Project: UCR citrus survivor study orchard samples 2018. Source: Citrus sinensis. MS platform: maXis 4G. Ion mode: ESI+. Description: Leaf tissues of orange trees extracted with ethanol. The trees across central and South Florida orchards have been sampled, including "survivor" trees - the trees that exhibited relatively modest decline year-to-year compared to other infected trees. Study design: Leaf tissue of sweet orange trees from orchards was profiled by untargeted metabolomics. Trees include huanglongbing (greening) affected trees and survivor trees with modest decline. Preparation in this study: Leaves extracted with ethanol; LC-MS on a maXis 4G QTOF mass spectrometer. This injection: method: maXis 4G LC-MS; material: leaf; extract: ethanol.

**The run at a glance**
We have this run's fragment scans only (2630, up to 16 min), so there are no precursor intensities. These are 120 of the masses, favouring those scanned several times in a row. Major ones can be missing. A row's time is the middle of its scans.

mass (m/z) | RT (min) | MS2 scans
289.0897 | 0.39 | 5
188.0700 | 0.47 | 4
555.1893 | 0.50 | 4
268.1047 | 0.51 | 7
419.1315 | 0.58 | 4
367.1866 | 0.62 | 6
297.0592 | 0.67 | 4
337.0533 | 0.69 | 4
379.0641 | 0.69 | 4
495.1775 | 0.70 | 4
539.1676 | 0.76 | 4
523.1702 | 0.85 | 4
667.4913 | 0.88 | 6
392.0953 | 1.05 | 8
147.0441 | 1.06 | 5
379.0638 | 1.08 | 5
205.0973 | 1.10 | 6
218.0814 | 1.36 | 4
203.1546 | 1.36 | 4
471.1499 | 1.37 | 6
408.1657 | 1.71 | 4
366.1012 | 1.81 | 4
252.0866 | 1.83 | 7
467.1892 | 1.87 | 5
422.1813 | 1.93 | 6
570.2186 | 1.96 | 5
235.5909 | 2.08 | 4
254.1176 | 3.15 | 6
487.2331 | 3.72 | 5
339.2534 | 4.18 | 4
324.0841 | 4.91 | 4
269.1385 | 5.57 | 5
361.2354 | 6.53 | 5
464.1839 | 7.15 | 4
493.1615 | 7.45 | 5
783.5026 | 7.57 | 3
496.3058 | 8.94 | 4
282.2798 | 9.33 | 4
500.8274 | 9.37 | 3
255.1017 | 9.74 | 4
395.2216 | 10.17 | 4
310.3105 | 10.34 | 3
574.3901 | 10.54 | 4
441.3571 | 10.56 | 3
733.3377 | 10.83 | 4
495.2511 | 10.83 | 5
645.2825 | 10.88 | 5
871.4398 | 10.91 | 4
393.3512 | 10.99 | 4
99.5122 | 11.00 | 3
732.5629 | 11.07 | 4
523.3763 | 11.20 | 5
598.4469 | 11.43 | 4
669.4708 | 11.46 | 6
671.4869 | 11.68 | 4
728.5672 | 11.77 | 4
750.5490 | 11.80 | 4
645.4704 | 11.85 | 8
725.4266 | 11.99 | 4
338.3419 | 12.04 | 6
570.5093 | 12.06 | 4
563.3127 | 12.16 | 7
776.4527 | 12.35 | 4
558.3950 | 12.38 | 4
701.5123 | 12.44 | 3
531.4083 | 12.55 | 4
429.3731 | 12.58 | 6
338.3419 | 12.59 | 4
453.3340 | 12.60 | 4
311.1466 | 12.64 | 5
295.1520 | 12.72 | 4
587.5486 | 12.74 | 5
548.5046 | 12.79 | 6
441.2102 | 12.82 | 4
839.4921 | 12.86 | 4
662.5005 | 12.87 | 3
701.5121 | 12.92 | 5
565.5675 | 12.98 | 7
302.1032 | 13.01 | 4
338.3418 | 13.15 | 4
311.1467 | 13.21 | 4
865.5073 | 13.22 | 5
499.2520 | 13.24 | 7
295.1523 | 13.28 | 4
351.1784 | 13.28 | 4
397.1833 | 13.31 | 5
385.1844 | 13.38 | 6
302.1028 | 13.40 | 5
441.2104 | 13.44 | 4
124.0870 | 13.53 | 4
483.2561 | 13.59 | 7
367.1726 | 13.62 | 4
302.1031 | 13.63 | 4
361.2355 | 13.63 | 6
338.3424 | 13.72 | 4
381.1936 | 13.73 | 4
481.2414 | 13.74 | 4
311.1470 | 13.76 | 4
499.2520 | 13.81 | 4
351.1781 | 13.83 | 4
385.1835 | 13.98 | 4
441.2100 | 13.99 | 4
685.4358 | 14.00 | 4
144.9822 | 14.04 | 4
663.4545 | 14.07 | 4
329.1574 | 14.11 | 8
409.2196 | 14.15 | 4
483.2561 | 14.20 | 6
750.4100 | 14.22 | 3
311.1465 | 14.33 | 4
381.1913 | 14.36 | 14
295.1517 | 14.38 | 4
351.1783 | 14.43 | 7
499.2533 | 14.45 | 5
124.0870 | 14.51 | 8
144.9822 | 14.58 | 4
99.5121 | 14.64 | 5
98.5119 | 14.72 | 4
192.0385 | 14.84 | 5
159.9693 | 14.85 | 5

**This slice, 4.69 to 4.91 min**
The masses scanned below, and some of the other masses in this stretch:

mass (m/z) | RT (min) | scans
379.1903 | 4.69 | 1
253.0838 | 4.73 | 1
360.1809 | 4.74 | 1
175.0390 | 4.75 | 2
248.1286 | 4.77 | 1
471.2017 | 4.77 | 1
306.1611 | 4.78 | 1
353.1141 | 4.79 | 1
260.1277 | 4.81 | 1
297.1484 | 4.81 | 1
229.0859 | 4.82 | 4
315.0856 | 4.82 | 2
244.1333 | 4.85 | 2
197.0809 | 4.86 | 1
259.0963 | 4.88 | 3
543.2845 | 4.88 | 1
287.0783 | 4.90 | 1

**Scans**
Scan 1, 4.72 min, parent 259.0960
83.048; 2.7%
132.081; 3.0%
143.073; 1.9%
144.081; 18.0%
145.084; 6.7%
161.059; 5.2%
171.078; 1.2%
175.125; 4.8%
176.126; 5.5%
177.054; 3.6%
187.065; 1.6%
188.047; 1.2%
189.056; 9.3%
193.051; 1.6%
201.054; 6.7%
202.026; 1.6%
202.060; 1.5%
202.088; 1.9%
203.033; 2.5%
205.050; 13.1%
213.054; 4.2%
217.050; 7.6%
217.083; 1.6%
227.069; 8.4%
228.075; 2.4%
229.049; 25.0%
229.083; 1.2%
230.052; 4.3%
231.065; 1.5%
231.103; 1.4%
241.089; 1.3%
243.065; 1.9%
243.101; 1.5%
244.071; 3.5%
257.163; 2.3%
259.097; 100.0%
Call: Precursor loses CH4O to 227.069, C2H6O to 213.054, C4H8 to 203.033. Assigned ions: 229.049 C13H9O4+, 227.069 C14H11O3+, 217.050 C12H9O4+, 205.050 C11H9O4+. C15H15O4+; most likely C15H14O4 as [M+H]+. No structure assigned.
Ranked candidates for C15H14O4 [M+H]+: Xanthoxyletin, COc1c2c(cc3oc(=O)ccc13)OC(C)(C)C=C2: 24%; 5-Methoxyseselin, COc1cc2c(c3oc(=O)ccc13)C=CC(C)(C)O2: 7%; not listed: 69%

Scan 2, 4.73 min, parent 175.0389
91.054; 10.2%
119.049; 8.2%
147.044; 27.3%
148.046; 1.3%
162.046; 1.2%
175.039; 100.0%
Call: Fragments: 147.044 C9H7O2+, 91.054 C7H7+. Composition C10H7O3+; not identified further.

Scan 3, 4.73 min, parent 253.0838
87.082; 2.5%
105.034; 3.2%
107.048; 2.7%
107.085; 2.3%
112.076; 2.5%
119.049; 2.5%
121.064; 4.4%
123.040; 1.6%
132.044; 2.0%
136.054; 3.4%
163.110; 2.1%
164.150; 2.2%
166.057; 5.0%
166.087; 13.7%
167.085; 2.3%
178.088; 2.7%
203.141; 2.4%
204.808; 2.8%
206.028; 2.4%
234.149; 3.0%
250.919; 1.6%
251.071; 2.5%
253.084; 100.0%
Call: Tentative composition C14H14NaO3+. This ion alone may not settle the call.

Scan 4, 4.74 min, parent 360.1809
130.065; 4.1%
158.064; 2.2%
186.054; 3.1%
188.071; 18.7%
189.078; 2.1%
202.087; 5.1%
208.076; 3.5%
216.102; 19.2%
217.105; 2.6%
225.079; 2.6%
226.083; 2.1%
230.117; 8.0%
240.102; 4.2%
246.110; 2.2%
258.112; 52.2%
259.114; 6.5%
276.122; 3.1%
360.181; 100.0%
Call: Peaks explained: 258.112 C15H16NO3+, 230.117 C14H16NO2+, 216.102 C13H14NO2+, 188.071 C11H10NO2+. C20H26NO5+; most likely C20H25NO5 as [M+H]+. No structure assigned. Likely class: Quinolines and derivatives.

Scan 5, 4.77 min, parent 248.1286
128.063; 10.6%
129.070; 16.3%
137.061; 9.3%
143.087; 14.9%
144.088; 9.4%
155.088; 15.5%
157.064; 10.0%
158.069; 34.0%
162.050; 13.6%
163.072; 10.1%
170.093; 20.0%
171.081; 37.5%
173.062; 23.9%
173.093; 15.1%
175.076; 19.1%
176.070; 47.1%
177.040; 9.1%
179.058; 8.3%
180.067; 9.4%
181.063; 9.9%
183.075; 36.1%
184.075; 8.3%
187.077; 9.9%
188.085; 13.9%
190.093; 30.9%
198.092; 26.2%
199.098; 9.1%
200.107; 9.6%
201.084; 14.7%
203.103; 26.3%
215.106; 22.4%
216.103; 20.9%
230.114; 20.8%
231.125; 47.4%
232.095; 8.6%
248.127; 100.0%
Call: Precursor loses CH4O to 216.103, C5H8 to 180.067, C3H9NO2 to 157.064. Assigned product ions: 198.092 C13H12NO+, 176.070 C10H10NO2+, 175.076 C11H11O2+, 171.081 C12H11O+, 157.064 C11H9O+, 129.070 C10H9+. Composition C14H18NO3+; not identified further.

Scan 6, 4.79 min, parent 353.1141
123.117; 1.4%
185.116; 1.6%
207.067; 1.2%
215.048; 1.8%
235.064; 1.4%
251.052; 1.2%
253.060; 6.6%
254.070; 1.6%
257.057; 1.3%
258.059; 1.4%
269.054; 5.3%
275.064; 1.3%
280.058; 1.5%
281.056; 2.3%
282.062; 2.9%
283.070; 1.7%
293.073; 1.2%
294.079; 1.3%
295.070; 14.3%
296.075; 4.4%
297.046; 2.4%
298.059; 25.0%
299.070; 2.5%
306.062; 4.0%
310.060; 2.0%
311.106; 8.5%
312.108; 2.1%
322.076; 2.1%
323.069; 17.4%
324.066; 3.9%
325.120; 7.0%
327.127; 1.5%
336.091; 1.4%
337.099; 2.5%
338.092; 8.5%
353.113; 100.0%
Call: Precursor loses CO to 325.120. By mass alone: 123.117 C9H15+. No confident formula. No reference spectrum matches.

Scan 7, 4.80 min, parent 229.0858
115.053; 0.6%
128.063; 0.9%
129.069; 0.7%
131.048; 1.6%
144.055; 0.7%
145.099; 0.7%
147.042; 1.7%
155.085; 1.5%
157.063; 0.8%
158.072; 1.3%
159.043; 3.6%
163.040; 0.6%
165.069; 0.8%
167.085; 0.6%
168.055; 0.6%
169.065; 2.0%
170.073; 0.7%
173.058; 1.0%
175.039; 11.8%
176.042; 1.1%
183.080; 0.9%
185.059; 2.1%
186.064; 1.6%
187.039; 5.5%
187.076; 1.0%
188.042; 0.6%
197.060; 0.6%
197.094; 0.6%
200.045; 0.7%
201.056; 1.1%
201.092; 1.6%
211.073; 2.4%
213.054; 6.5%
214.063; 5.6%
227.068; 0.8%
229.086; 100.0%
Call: Peaks explained: 213.054 C13H9O3+, 175.039 C10H7O3+. Composition C14H13O3+; not identified further.

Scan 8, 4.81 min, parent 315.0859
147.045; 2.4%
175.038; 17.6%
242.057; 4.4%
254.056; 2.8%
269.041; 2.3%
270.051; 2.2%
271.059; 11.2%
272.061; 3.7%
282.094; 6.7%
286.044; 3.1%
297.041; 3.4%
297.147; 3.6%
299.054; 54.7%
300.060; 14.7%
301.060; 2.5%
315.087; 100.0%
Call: Fragment formulas: 299.054 C16H11O6+, 175.038 C10H7O3+, 147.045 C9H7O2+. C17H15O6+; most likely C17H14O6 as [M+H]+. No structure assigned. Likely class: Flavonoids.

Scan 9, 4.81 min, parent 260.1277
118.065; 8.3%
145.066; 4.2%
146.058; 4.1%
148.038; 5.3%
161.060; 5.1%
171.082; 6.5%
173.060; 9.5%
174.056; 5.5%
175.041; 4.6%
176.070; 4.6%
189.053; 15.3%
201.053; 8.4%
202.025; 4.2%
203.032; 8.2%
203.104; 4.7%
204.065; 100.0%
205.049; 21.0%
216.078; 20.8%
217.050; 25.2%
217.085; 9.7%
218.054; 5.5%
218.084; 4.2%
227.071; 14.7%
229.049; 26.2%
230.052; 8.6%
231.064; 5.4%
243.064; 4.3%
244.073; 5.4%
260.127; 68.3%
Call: Fragments: 217.085 C13H13O3+, 204.065 C11H10NO3+. C15H18NO3+; most likely C15H17NO3 as [M+H]+. No structure assigned. Likely class: Quinolines and derivatives.

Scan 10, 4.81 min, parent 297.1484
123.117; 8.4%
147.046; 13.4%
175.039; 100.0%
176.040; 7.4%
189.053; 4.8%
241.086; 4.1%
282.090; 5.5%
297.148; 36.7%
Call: Composition C19H21O3+; not identified further. This scan alone may not settle the call.

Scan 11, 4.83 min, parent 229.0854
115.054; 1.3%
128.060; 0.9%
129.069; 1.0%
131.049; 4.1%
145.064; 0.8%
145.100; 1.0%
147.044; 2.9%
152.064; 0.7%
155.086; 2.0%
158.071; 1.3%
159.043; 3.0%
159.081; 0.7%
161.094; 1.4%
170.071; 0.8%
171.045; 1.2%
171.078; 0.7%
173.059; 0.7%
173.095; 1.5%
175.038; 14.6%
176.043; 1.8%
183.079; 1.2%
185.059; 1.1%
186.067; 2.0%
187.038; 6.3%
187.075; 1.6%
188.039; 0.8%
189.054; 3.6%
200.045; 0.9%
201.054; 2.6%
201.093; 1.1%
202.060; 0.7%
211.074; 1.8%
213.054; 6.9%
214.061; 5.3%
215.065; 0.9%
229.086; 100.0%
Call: Fragments: 213.054 C13H9O3+, 189.054 C11H9O3+, 187.038 C11H7O3+, 175.038 C10H7O3+, 159.043 C10H7O2+, 131.049 C9H7O+. Composition C14H13O3+; not identified further.

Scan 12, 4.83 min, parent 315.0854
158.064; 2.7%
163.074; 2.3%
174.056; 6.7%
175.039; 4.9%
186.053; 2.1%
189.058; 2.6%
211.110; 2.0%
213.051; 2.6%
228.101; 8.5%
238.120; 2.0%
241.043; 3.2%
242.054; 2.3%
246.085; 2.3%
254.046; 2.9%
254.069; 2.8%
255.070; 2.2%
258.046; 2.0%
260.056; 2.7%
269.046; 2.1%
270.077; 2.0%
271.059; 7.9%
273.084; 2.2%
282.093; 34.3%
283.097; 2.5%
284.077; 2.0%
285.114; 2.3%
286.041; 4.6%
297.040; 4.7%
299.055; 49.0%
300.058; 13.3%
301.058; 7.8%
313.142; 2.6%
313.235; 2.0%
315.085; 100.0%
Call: Tentative composition C17H15O6+.

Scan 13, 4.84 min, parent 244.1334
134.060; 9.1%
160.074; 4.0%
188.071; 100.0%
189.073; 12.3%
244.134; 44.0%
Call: Fragment formulas: 188.071 C11H10NO2+, 134.060 C8H8NO+. C15H18NO2+; most likely C15H17NO2 as [M+H]+. No structure assigned.
Ranked candidates for C15H17NO2 [M+H]+: Cn1c(=O)c2c(c3ccccc31)OC(C)(C)CC2: 20%; not listed: 80%

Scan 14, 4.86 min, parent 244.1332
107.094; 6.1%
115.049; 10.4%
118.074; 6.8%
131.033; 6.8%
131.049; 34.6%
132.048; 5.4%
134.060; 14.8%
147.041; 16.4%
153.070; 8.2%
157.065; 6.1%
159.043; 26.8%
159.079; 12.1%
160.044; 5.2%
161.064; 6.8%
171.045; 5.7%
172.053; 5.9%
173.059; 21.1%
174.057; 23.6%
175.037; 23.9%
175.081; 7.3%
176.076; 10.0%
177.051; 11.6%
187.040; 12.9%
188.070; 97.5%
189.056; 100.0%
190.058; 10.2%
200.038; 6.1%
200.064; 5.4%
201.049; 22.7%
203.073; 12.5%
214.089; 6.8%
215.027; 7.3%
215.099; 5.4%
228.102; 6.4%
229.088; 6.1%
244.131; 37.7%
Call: Precursor loses C4H8 to 188.070. Peaks explained: 188.070 C11H10NO2+, 173.059 C11H9O2+, 159.043 C10H7O2+, 131.049 C9H7O+. C15H18NO2+; most likely C15H17NO2 as [M+H]+. No structure assigned.

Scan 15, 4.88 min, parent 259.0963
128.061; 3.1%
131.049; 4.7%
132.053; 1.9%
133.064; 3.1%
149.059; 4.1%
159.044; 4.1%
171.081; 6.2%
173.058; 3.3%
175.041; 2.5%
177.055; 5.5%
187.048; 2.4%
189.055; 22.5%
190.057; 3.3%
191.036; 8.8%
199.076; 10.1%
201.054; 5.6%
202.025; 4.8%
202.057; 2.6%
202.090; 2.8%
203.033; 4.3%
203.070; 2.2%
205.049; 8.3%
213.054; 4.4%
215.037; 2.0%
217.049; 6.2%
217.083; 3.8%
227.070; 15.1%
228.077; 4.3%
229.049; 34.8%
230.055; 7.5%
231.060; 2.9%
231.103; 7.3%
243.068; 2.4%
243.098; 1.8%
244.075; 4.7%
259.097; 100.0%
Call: Assigned ions: 229.049 C13H9O4+, 227.070 C14H11O3+, 205.049 C11H9O4+, 189.055 C11H9O3+. Composition C15H15O4+; not identified further.

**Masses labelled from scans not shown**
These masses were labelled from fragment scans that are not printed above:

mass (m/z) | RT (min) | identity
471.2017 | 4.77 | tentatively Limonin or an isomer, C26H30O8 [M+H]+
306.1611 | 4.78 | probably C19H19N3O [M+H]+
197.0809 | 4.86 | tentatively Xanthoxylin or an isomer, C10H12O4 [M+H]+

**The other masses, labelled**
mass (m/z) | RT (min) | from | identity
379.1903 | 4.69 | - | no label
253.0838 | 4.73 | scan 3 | tentatively C14H14NaO3+
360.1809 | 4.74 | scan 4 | probably C20H25NO5 [M+H]+
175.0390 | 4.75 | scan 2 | C10H7O3+
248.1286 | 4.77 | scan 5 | probably C14H18NO3+
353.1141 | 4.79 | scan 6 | no label
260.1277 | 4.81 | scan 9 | probably C15H17NO3 [M+H]+
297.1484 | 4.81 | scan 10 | probably C19H21O3+
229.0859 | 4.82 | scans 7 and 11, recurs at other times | C14H13O3+ (perhaps background, or a peak's tail)
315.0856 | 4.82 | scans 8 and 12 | probably C17H14O6 [M+H]+
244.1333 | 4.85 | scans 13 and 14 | probably C15H17NO2 [M+H]+
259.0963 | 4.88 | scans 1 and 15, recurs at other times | probably C15H14O4 [M+H]+ (perhaps background, or a peak's tail)
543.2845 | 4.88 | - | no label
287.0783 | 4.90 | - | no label